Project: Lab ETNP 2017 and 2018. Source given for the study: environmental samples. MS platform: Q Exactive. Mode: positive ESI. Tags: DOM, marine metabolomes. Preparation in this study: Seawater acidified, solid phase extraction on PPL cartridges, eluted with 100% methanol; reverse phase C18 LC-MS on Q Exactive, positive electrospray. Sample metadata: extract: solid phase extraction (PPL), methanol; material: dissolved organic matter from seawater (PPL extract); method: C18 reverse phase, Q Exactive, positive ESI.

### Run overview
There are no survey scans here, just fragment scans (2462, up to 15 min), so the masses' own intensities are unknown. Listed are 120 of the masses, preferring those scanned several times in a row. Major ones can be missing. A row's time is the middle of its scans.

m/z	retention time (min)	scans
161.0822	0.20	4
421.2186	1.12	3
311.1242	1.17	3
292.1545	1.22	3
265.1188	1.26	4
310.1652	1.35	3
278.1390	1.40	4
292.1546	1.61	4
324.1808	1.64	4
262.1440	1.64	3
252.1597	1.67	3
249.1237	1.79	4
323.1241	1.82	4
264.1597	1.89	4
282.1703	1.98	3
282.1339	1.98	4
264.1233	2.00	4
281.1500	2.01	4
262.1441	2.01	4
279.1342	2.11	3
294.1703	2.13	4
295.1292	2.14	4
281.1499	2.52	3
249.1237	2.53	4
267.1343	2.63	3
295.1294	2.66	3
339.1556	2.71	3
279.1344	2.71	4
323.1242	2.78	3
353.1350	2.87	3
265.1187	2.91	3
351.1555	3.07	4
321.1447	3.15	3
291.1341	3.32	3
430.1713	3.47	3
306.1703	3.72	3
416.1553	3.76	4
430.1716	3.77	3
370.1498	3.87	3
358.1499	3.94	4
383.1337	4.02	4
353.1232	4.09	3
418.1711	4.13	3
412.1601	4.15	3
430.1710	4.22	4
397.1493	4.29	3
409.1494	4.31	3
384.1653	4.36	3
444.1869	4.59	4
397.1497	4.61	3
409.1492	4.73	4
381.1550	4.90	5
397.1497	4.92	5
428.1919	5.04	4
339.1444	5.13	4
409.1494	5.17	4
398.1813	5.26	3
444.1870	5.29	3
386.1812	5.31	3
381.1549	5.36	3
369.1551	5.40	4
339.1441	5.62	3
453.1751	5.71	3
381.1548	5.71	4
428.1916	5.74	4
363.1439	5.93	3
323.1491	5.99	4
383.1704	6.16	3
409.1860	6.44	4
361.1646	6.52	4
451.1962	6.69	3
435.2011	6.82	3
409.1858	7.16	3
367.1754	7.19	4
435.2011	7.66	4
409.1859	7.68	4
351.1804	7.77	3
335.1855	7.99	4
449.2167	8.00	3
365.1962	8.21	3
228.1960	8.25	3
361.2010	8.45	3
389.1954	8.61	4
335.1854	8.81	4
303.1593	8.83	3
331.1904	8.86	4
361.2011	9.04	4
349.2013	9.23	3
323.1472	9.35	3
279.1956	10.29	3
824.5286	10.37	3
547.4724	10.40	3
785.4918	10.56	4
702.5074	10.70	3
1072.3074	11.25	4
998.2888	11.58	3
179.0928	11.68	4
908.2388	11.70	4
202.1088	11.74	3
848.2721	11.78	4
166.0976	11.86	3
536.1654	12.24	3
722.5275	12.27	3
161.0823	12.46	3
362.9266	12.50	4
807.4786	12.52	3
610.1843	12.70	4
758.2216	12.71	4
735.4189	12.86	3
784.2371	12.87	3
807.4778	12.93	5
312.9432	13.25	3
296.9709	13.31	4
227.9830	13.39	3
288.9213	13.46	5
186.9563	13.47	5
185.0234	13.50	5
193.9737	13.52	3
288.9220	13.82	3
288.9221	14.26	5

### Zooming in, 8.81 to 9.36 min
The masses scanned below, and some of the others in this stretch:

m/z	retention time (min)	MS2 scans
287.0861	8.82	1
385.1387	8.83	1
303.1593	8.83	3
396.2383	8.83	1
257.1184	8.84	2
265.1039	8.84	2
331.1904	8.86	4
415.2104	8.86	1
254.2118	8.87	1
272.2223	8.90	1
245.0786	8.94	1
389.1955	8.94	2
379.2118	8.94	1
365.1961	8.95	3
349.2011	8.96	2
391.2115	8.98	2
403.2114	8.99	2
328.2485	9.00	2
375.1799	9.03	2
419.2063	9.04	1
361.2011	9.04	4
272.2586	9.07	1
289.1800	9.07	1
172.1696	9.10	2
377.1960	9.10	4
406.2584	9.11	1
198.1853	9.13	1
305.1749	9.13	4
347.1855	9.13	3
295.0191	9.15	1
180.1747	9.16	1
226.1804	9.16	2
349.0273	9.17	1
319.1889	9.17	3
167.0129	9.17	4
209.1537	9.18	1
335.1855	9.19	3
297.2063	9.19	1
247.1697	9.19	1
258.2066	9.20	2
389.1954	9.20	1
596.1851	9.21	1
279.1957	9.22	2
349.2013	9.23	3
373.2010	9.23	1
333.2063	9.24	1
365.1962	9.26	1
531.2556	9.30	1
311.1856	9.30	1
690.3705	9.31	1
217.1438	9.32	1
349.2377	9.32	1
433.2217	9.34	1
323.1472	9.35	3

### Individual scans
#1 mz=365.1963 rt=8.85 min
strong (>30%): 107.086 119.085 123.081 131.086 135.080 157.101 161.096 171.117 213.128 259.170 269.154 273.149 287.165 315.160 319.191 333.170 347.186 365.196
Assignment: C20H29O6+; most likely C20H28O6 as [M+H]+. No structure assigned. Confidence 0.92.
Peak assignments: 107.086 C8H11+; 119.085 C9H11+; 123.081 C8H11O+; 131.086 C10H11+; 135.080 C9H11O+; 157.101 C12H13+; 161.096 C11H13O+; 171.117 C13H15+ (C7H14O6 lost); 213.128 C15H17O+ (C5H12O5 lost); 259.170 C17H23O2+ (C3H6O4 lost); 269.154 C18H21O2+; 273.149 C17H21O3+ (C3H8O3 lost); 287.165 C18H23O3+ (C2H6O3 lost); 315.160 C19H23O4+; 319.191 C19H27O4+ (CH2O2 lost); 333.170 C19H25O5+ (CH4O lost); 347.186 C20H27O5+ (H2O lost); 365.196 C20H29O6+ precursor

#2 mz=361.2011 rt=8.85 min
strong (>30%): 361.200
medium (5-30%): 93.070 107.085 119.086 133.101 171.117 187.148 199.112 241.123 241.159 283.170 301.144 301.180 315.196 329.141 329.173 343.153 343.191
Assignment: Composition C21H29O5+; not identified further. Confidence 1.00.
Peak assignments: 93.070 C7H9+; 107.085 C8H11+; 119.086 C9H11+; 133.101 C10H13+; 171.117 C13H15+ (C8H14O5 lost); 187.148 C14H19+ (C7H10O5 lost); 199.112 C14H15O+ (C7H14O4 lost); 241.123 C16H17O2+ (C5H12O3 lost); 241.159 C17H21O+ (C4H8O4 lost); 283.170 C19H23O2+ (C2H6O3 lost); 301.144 C18H21O4+ (C3H8O lost); 301.180 C19H25O3+ (C2H4O2 lost); 315.196 C20H27O3+ (CH2O2 lost); 343.191 C21H27O4+ (H2O lost); 361.200 C21H29O5+ precursor

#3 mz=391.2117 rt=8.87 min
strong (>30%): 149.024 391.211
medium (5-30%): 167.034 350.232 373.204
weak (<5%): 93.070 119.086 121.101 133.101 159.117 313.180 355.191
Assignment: Composition C22H31O6+; not identified further. Confidence 1.00.
Peak assignments: 93.070 C7H9+; 119.086 C9H11+; 121.101 C9H13+; 133.101 C10H13+; 149.024 C8H5O3+; 159.117 C12H15+; 167.034 C8H7O4+; 313.180 C20H25O3+ (C2H6O3 lost); 355.191 C22H27O4+ (2 H2O lost); 391.211 C22H31O6+ precursor

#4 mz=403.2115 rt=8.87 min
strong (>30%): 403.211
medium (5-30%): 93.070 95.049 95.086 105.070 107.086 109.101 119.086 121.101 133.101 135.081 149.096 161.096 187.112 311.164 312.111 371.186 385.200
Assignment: Composition C23H31O6+; not identified further. Confidence 0.99.
Peak assignments: 93.070 C7H9+; 95.049 C6H7O+; 95.086 C7H11+; 105.070 C8H9+; 107.086 C8H11+; 109.101 C8H13+; 119.086 C9H11+; 121.101 C9H13+; 133.101 C10H13+; 135.081 C9H11O+; 149.096 C10H13O+; 161.096 C11H13O+; 187.112 C13H15O+; 311.164 C20H23O3+ (C3H8O3 lost); 371.186 C22H27O5+ (CH4O lost); 385.200 C23H29O5+ (H2O lost); 403.211 C23H31O6+ precursor

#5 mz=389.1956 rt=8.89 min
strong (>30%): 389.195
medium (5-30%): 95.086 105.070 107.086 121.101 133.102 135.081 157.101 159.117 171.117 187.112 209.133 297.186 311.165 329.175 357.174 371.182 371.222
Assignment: Ion formula probably C22H29O6+. Confidence 0.57.
Peak assignments: 95.086 C7H11+; 105.070 C8H9+; 107.086 C8H11+; 121.101 C9H13+; 133.102 C10H13+; 135.081 C9H11O+; 157.101 C12H13+; 159.117 C12H15+; 171.117 C13H15+; 187.112 C13H15O+; 209.133 C16H17+ (C6H12O6 lost); 297.186 C20H25O2+ (C2H4O4 lost); 311.165 C20H23O3+ (C2H6O3 lost); 329.175 C20H25O4+ (C2H4O2 lost); 389.195 C22H29O6+ precursor

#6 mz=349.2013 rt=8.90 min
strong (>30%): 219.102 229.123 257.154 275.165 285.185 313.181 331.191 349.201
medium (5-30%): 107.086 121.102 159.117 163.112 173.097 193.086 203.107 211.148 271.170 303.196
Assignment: C20H29O5+; most likely C20H28O5 as [M+H]+. No structure assigned. Confidence 0.87.
Peak assignments: 107.086 C8H11+; 121.102 C9H13+; 159.117 C12H15+ (C8H14O5 lost); 163.112 C11H15O+ (C9H14O4 lost); 173.097 C12H13O+ (C8H16O4 lost); 193.086 C11H13O3+ (C9H16O2 lost); 203.107 C13H15O2+ (C7H14O3 lost); 211.148 C16H19+ (C4H10O5 lost); 219.102 C13H15O3+ (C7H14O2 lost); 229.123 C15H17O2+ (C5H12O3 lost); 257.154 C17H21O2+ (C3H8O3 lost); 271.170 C18H23O2+ (C2H6O3 lost); 275.165 C17H23O3+ (C3H6O2 lost); 285.185 C19H25O2+ (CH2O2 + H2O lost); 303.196 C19H27O3+ (CH2O2 lost); 313.181 C20H25O3+ (2 H2O lost); 331.191 C20H27O4+ (H2O lost); 349.201 C20H29O5+ precursor

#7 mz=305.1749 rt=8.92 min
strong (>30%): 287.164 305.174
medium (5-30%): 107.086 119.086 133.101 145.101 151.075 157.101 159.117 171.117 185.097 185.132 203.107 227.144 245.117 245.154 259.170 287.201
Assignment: Level 3: related to the [M+H]+ ion of parthenolide, C=C1C(=O)OC2C1CCC(C)=CCCC1(C)OC21, with +C3H4O (+56.0262 Da). So [M+H]+ of C18H24O4. The link is tentative.
Peak assignments: 107.086 C8H11+ (C10H14O4 lost); 119.086 C9H11+ (C9H14O4 lost); 133.101 C10H13+ (C8H12O4 lost); 145.101 C11H13+ (C7H12O4 lost); 151.075 C9H11O2+ (C9H14O2 lost); 157.101 C12H13+ (C6H12O4 lost); 159.117 C12H15+ (C6H10O4 lost); 171.117 C13H15+ (C5H10O4 lost); 185.097 C13H13O+ (C5H12O3 lost); 185.132 C14H17+ (C4H8O4 lost); 203.107 C13H15O2+ (C5H10O2 lost); 227.144 C16H19O+ (C2H6O3 lost); 245.117 C15H17O3+ (C3H8O lost); 245.154 C16H21O2+ (C2H4O2 lost); 259.170 C17H23O2+ (CH2O2 lost); 287.164 C18H23O3+ (H2O lost); 305.174 C18H25O4+ precursor

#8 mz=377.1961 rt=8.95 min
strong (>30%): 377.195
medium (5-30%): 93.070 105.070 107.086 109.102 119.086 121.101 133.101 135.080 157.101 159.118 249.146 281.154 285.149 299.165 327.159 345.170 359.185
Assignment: C21H29O6+; most likely C21H28O6 as [M+H]+. No structure assigned. Confidence 0.85. Class: Prenol lipids.
Peak assignments: 93.070 C7H9+; 105.070 C8H9+; 107.086 C8H11+; 109.102 C8H13+; 119.086 C9H11+; 121.101 C9H13+; 133.101 C10H13+; 135.080 C9H11O+; 157.101 C12H13+; 159.118 C12H15+; 281.154 C19H21O2+; 285.149 C18H21O3+ (C3H8O3 lost); 299.165 C19H23O3+ (C2H6O3 lost); 327.159 C20H23O4+; 345.170 C20H25O5+ (CH4O lost); 359.185 C21H27O5+ (H2O lost); 377.195 C21H29O6+ precursor

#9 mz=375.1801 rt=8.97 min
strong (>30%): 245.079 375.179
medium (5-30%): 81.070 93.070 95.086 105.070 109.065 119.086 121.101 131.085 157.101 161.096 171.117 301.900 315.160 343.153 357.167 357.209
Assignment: Ion formula probably C21H27O6+. Confidence 0.88.
Peak assignments: 81.070 C6H9+; 93.070 C7H9+; 95.086 C7H11+; 105.070 C8H9+; 109.065 C7H9O+; 119.086 C9H11+; 121.101 C9H13+; 131.085 C10H11+; 157.101 C12H13+; 161.096 C11H13O+; 171.117 C13H15+; 315.160 C19H23O4+ (C2H4O2 lost); 375.179 C21H27O6+ precursor

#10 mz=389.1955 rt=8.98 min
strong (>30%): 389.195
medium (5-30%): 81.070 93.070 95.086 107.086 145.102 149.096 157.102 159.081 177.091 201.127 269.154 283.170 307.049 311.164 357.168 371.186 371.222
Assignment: Composition C22H29O6+; not identified further. A better scan would help confirm this. Confidence 0.97.
Peak assignments: 81.070 C6H9+; 93.070 C7H9+; 95.086 C7H11+; 107.086 C8H11+; 145.102 C11H13+; 149.096 C10H13O+; 157.102 C12H13+; 159.081 C11H11O+; 177.091 C11H13O2+; 201.127 C14H17O+ (C8H12O5 lost); 269.154 C18H21O2+ (C4H8O4 lost); 283.170 C19H23O2+ (C3H6O4 lost); 311.164 C20H23O3+ (C2H6O3 lost); 371.186 C22H27O5+ (H2O lost); 389.195 C22H29O6+ precursor

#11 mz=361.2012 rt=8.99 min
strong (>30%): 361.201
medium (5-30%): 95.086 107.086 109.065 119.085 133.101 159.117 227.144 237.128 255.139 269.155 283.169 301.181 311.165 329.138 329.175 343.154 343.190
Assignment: Composition C21H29O5+; not identified further. Confidence 1.00. Class: Prenol lipids.
Peak assignments: 95.086 C7H11+; 107.086 C8H11+; 109.065 C7H9O+; 119.085 C9H11+; 133.101 C10H13+; 159.117 C12H15+; 227.144 C16H19O+ (C5H10O4 lost); 255.139 C17H19O2+ (C4H10O3 lost); 269.155 C18H21O2+ (C3H8O3 lost); 283.169 C19H23O2+ (C2H6O3 lost); 301.181 C19H25O3+ (C2H4O2 lost); 311.165 C20H23O3+; 329.175 C20H25O4+ (CH4O lost); 343.190 C21H27O4+ (H2O lost); 361.201 C21H29O5+ precursor

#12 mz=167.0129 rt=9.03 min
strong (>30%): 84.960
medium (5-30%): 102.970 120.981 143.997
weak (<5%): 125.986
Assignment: Reads as inorganic or metal-containing ion. Confidence 0.80.

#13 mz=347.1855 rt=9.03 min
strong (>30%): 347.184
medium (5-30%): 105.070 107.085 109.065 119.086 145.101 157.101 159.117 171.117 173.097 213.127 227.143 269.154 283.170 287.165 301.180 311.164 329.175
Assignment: Composition C20H27O5+; not identified further. Confidence 1.00.
Peak assignments: 105.070 C8H9+; 107.085 C8H11+; 109.065 C7H9O+; 119.086 C9H11+; 145.101 C11H13+; 157.101 C12H13+ (C8H14O5 lost); 159.117 C12H15+ (C8H12O5 lost); 171.117 C13H15+ (C7H12O5 lost); 173.097 C12H13O+ (C8H14O4 lost); 213.127 C15H17O+ (C5H10O4 lost); 227.143 C16H19O+ (C4H8O4 lost); 269.154 C18H21O2+ (C2H6O3 lost); 283.170 C19H23O2+ (CH2O2 + H2O lost); 287.165 C18H23O3+ (C2H4O2 lost); 301.180 C19H25O3+ (CH2O2 lost); 311.164 C20H23O3+ (2 H2O lost); 329.175 C20H25O4+ (H2O lost); 347.184 C20H27O5+ precursor

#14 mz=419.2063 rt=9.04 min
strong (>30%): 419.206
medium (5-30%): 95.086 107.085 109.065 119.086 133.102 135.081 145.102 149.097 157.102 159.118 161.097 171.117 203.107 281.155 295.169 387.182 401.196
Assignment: Composition C23H31O7+; not identified further. Confidence 0.96.
Peak assignments: 95.086 C7H11+; 107.085 C8H11+; 109.065 C7H9O+; 119.086 C9H11+; 133.102 C10H13+; 135.081 C9H11O+; 145.102 C11H13+; 149.097 C10H13O+; 157.102 C12H13+; 159.118 C12H15+; 161.097 C11H13O+; 171.117 C13H15+; 203.107 C13H15O2+; 281.155 C19H21O2+ (C4H10O5 lost); 295.169 C20H23O2+ (C3H8O5 lost); 387.182 C22H27O6+ (CH4O lost); 401.196 C23H29O6+ (H2O lost); 419.206 C23H31O7+ precursor

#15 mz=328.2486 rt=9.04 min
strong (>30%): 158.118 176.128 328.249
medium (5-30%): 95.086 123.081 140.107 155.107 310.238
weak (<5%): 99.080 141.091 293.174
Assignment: [M+H]+ of C18H33NO4; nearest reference CC(C)CC1NC(=O)CCCCCCCC(C)OC(=O)CC1O, or a close isomer.
Peak assignments: 123.081 C8H11O+; 140.107 C8H14NO+ (C10H20O3 lost); 158.118 C8H16NO2+ (C10H18O2 lost); 176.128 C8H18NO3+ (C10H16O lost); 310.238 C18H32NO3+ (H2O lost); 328.249 C18H34NO4+ precursor

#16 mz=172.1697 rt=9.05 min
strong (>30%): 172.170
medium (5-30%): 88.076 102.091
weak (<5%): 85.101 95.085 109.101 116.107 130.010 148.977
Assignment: C10H22NO+; most likely C10H21NO as [M+H]+. No structure assigned. Confidence 0.99.
Ranked candidates for C10H21NO [M+H]+: Decanamide, CCCCCCCCCC(N)=O 20%; not listed 80%
Peak assignments: 85.101 C6H13+ (C4H9NO lost); 88.076 C4H10NO+ (C6H12 lost); 95.085 C7H11+; 102.091 C5H12NO+ (C5H10 lost); 109.101 C8H13+; 116.107 C6H14NO+ (C4H8 lost); 172.170 C10H22NO+ precursor

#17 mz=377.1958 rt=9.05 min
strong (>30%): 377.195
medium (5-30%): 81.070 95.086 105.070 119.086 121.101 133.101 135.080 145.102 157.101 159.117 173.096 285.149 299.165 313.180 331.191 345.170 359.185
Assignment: Composition C21H29O6+; not identified further. Confidence 1.00. Class: Prenol lipids.
Peak assignments: 81.070 C6H9+; 95.086 C7H11+; 105.070 C8H9+; 119.086 C9H11+; 121.101 C9H13+; 133.101 C10H13+; 135.080 C9H11O+; 145.102 C11H13+; 157.101 C12H13+; 159.117 C12H15+; 173.096 C12H13O+; 285.149 C18H21O3+ (C3H8O3 lost); 299.165 C19H23O3+ (C2H6O3 lost); 313.180 C20H25O3+ (CH2O2 + H2O lost); 331.191 C20H27O4+ (CH2O2 lost); 345.170 C20H25O5+ (CH4O lost); 359.185 C21H27O5+ (H2O lost); 377.195 C21H29O6+ precursor

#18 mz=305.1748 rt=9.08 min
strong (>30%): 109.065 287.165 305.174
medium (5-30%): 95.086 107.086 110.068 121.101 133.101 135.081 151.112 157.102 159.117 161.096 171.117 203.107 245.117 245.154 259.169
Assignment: Composition C18H25O4+; not identified further. Confidence 1.00.
Peak assignments: 95.086 C7H11+; 107.086 C8H11+ (C10H14O4 lost); 109.065 C7H9O+ (C11H16O3 lost); 121.101 C9H13+ (C9H12O4 lost); 133.101 C10H13+ (C8H12O4 lost); 135.081 C9H11O+ (C9H14O3 lost); 151.112 C10H15O+ (C8H10O3 lost); 157.102 C12H13+ (C6H12O4 lost); 159.117 C12H15+ (C6H10O4 lost); 161.096 C11H13O+ (C7H12O3 lost); 171.117 C13H15+ (C5H10O4 lost); 203.107 C13H15O2+ (C5H10O2 lost); 245.117 C15H17O3+ (C3H8O lost); 245.154 C16H21O2+ (C2H4O2 lost); 259.169 C17H23O2+ (CH2O2 lost); 287.165 C18H23O3+ (H2O lost); 305.174 C18H25O4+ precursor

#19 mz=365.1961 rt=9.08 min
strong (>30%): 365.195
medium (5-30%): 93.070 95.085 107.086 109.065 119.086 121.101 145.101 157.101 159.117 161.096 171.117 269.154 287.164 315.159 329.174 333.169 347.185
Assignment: C20H29O6+; most likely C20H28O6 as [M+H]+. No structure assigned. Confidence 0.83.
Peak assignments: 93.070 C7H9+; 95.085 C7H11+; 107.086 C8H11+; 109.065 C7H9O+; 119.086 C9H11+; 121.101 C9H13+; 145.101 C11H13+; 157.101 C12H13+; 159.117 C12H15+; 161.096 C11H13O+; 171.117 C13H15+ (C7H14O6 lost); 269.154 C18H21O2+; 287.164 C18H23O3+ (C2H6O3 lost); 315.159 C19H23O4+; 329.174 C20H25O4+ (2 H2O lost); 365.195 C20H29O6+ precursor

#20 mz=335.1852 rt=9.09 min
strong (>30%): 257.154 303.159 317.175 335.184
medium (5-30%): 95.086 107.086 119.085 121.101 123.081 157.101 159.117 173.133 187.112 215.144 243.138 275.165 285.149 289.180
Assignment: Composition C19H27O5+; not identified further. Confidence 1.00.
Peak assignments: 95.086 C7H11+; 107.086 C8H11+; 119.085 C9H11+; 121.101 C9H13+; 123.081 C8H11O+; 157.101 C12H13+ (C7H14O5 lost); 159.117 C12H15+ (C7H12O5 lost); 173.133 C13H17+ (C6H10O5 lost); 187.112 C13H15O+ (C6H12O4 lost); 215.144 C15H19O+ (C4H8O4 lost); 243.138 C16H19O2+ (C3H8O3 lost); 257.154 C17H21O2+ (C2H6O3 lost); 275.165 C17H23O3+ (C2H4O2 lost); 285.149 C18H21O3+; 289.180 C18H25O3+ (CH2O2 lost); 303.159 C18H23O4+ (CH4O lost); 317.175 C19H25O4+ (H2O lost); 335.184 C19H27O5+ precursor

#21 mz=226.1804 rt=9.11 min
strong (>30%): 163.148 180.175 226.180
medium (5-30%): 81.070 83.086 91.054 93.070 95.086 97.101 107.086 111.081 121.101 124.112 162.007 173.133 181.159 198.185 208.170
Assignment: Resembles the [M+H-H2O]+ spectrum of Brassylic acid (O=C(O)CCCCCCCCCCCC(=O)O, m/z 227.1642); the precursor differs by +HN -O. That gives C13H24NO2+. Reads as O replaced by NH (such as acid to amide). The scaffold is a hypothesis.
Peak assignments: 81.070 C6H9+ (C7H15NO2 lost); 83.086 C6H11+ (C7H13NO2 lost); 91.054 C7H7+; 93.070 C7H9+ (C6H15NO2 lost); 95.086 C7H11+ (C6H13NO2 lost); 97.101 C7H13+ (C6H11NO2 lost); 107.086 C8H11+ (C5H13NO2 lost); 111.081 C7H11O+ (C6H13NO lost); 121.101 C9H13+ (C4H11NO2 lost); 124.112 C8H14N+ (C5H10O2 lost); 163.148 C12H19+ (CH5NO2 lost); 173.133 C13H17+ (2 H2O + NH3 lost); 180.175 C12H22N+ (CH2O2 lost); 181.159 C12H21O+ (CH3NO lost); 208.170 C13H22NO+ (H2O lost); 226.180 C13H24NO2+ precursor

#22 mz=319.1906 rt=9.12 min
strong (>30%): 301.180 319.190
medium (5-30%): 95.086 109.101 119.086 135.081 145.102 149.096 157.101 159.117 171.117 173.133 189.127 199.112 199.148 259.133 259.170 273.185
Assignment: Composition C19H27O4+; not identified further. Confidence 1.00.
Peak assignments: 95.086 C7H11+; 109.101 C8H13+; 119.086 C9H11+; 135.081 C9H11O+ (C10H16O3 lost); 145.102 C11H13+ (C8H14O4 lost); 149.096 C10H13O+ (C9H14O3 lost); 157.101 C12H13+ (C7H14O4 lost); 159.117 C12H15+ (C7H12O4 lost); 171.117 C13H15+ (C6H12O4 lost); 173.133 C13H17+ (C6H10O4 lost); 189.127 C13H17O+ (C6H10O3 lost); 199.112 C14H15O+ (C5H12O3 lost); 199.148 C15H19+ (C4H8O4 lost); 259.133 C16H19O3+ (C3H8O lost); 259.170 C17H23O2+ (C2H4O2 lost); 273.185 C18H25O2+ (CH2O2 lost); 301.180 C19H25O3+ (H2O lost); 319.190 C19H27O4+ precursor

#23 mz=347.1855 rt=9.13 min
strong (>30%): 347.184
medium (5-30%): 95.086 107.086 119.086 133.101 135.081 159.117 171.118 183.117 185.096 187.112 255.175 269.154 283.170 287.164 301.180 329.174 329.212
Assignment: Composition C20H27O5+; not identified further. Confidence 1.00.
Peak assignments: 95.086 C7H11+; 107.086 C8H11+; 119.086 C9H11+; 133.101 C10H13+; 135.081 C9H11O+; 159.117 C12H15+ (C8H12O5 lost); 171.118 C13H15+ (C7H12O5 lost); 183.117 C14H15+ (C6H12O5 lost); 185.096 C13H13O+ (C7H14O4 lost); 187.112 C13H15O+ (C7H12O4 lost); 255.175 C18H23O+ (C2H4O4 lost); 269.154 C18H21O2+ (C2H6O3 lost); 283.170 C19H23O2+ (CH2O2 + H2O lost); 287.164 C18H23O3+ (C2H4O2 lost); 301.180 C19H25O3+ (CH2O2 lost); 329.174 C20H25O4+ (H2O lost); 347.184 C20H27O5+ precursor

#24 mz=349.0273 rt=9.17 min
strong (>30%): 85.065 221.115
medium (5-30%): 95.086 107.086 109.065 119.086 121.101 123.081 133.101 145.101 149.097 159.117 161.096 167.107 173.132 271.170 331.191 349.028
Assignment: Fragments with one fitting formula: 145.101 C11H13+, 133.101 C10H13+, 123.081 C8H11O+, 121.101 C9H13+, 119.086 C9H11+, 109.065 C7H9O+, 107.086 C8H11+, 95.086 C7H11+, 85.065 C5H9O+. No formula scored well. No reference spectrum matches.

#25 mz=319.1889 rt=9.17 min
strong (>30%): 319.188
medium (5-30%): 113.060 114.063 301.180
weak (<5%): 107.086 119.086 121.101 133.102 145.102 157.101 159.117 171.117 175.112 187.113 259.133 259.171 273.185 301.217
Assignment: Fragments with one fitting formula: 171.117 C13H15+, 159.117 C12H15+, 157.101 C12H13+, 133.102 C10H13+, 121.101 C9H13+, 119.086 C9H11+, 113.060 C6H9O2+, 107.086 C8H11+. No formula scored well. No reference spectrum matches.

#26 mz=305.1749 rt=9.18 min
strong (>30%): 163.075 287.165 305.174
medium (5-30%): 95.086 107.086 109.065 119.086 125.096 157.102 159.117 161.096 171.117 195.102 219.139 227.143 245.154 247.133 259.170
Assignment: Composition C18H25O4+; not identified further. Confidence 1.00.
Peak assignments: 95.086 C7H11+; 107.086 C8H11+ (C10H14O4 lost); 109.065 C7H9O+ (C11H16O3 lost); 119.086 C9H11+ (C9H14O4 lost); 125.096 C8H13O+ (C10H12O3 lost); 157.102 C12H13+ (C6H12O4 lost); 159.117 C12H15+ (C6H10O4 lost); 161.096 C11H13O+ (C7H12O3 lost); 163.075 C10H11O2+ (C8H14O2 lost); 171.117 C13H15+ (C5H10O4 lost); 195.102 C11H15O3+ (C7H10O lost); 219.139 C14H19O2+ (C4H6O2 lost); 227.143 C16H19O+ (C2H6O3 lost); 245.154 C16H21O2+ (C2H4O2 lost); 247.133 C15H19O3+ (C3H6O lost); 259.170 C17H23O2+ (CH2O2 lost); 287.165 C18H23O3+ (H2O lost); 305.174 C18H25O4+ precursor

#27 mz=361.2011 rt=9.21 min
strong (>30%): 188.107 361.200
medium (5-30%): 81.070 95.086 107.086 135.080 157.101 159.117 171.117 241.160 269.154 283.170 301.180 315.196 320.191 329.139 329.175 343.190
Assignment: Composition C21H29O5+; not identified further. Confidence 0.98.
Peak assignments: 81.070 C6H9+; 95.086 C7H11+; 107.086 C8H11+; 135.080 C9H11O+; 157.101 C12H13+; 159.117 C12H15+; 171.117 C13H15+ (C8H14O5 lost); 241.160 C17H21O+ (C4H8O4 lost); 269.154 C18H21O2+ (C3H8O3 lost); 283.170 C19H23O2+ (C2H6O3 lost); 301.180 C19H25O3+ (C2H4O2 lost); 315.196 C20H27O3+ (CH2O2 lost); 329.175 C20H25O4+ (CH4O lost); 343.190 C21H27O4+ (H2O lost); 361.200 C21H29O5+ precursor

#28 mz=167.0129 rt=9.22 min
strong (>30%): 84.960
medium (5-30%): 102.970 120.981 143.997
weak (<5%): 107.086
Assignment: Reads as inorganic or metal-containing ion. Confidence 0.80.

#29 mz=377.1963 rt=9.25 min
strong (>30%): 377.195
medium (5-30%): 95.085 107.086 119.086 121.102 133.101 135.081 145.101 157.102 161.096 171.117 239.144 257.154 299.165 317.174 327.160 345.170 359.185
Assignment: C21H29O6+; most likely C21H28O6 as [M+H]+. No structure assigned. Confidence 0.87. Class: Prenol lipids.
Peak assignments: 95.085 C7H11+; 107.086 C8H11+; 119.086 C9H11+; 121.102 C9H13+; 133.101 C10H13+; 135.081 C9H11O+; 145.101 C11H13+; 157.102 C12H13+; 161.096 C11H13O+; 171.117 C13H15+; 239.144 C17H19O+ (C4H10O5 lost); 257.154 C17H21O2+ (C4H8O4 lost); 299.165 C19H23O3+ (C2H6O3 lost); 317.174 C19H25O4+ (C2H4O2 lost); 327.160 C20H23O4+; 345.170 C20H25O5+ (CH4O lost); 377.195 C21H29O6+ precursor

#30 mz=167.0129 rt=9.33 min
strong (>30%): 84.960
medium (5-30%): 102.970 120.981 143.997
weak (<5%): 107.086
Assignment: Reads as inorganic or metal-containing ion. Confidence 0.80.

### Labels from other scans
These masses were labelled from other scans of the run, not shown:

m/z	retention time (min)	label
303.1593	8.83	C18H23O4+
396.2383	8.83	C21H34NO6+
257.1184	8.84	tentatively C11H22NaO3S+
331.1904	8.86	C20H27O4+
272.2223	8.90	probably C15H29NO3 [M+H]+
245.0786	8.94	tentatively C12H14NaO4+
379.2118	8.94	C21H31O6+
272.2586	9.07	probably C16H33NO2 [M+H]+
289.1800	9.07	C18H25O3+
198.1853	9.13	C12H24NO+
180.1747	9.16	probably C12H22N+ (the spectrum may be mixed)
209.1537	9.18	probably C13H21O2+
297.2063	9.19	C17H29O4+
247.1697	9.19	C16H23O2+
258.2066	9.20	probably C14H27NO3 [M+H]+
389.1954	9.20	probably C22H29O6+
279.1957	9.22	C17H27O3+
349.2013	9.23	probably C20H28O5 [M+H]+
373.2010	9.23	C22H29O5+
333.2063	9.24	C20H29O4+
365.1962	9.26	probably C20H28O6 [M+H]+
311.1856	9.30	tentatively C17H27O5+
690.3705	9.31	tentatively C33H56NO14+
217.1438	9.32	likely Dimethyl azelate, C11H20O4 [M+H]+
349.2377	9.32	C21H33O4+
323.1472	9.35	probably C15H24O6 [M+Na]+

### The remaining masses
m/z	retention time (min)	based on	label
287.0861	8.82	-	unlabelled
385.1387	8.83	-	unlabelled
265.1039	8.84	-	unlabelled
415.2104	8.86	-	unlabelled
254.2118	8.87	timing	probably [M+H-H2O]+ of the molecule that gives 272.2223 (C15H29NO3)
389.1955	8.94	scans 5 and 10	tentatively C22H29O6+
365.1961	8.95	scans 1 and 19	probably C20H28O6 [M+H]+
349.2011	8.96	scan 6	probably C20H28O5 [M+H]+
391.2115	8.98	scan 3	C22H31O6+
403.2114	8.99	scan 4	C23H31O6+
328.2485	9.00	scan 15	tentatively CC(C)CC1NC(=O)CCCCCCCC(C)OC(=O)CC1O or an isomer, C18H33NO4 [M+H]+
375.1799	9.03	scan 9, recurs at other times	tentatively C21H27O6+ (perhaps background, or a peak's tail)
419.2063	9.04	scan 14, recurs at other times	C23H31O7+ (perhaps background, or a peak's tail)
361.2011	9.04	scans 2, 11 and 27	C21H29O5+
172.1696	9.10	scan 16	probably C10H21NO [M+H]+
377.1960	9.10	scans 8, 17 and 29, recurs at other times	probably C21H28O6 [M+H]+ (perhaps background, or a peak's tail)
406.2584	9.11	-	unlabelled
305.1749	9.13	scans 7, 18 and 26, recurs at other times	probably C18H24O4 [M+H]+ (perhaps background, or a peak's tail)
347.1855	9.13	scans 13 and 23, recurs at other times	C20H27O5+ (perhaps background, or a peak's tail)
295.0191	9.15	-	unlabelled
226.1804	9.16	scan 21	C13H24NO2+
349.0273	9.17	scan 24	unlabelled
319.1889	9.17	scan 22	C19H27O4+
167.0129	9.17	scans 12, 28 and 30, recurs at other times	probably an inorganic or metal-containing ion (perhaps background, or a peak's tail)
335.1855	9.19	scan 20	C19H27O5+
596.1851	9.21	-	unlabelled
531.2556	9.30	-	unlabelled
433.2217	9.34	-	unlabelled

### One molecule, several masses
- At 8.90 min, 2 masses probably come from one molecule, C15H29NO3: 272.2223 [M+H]+ and 254.2118 [M+H-H2O]+.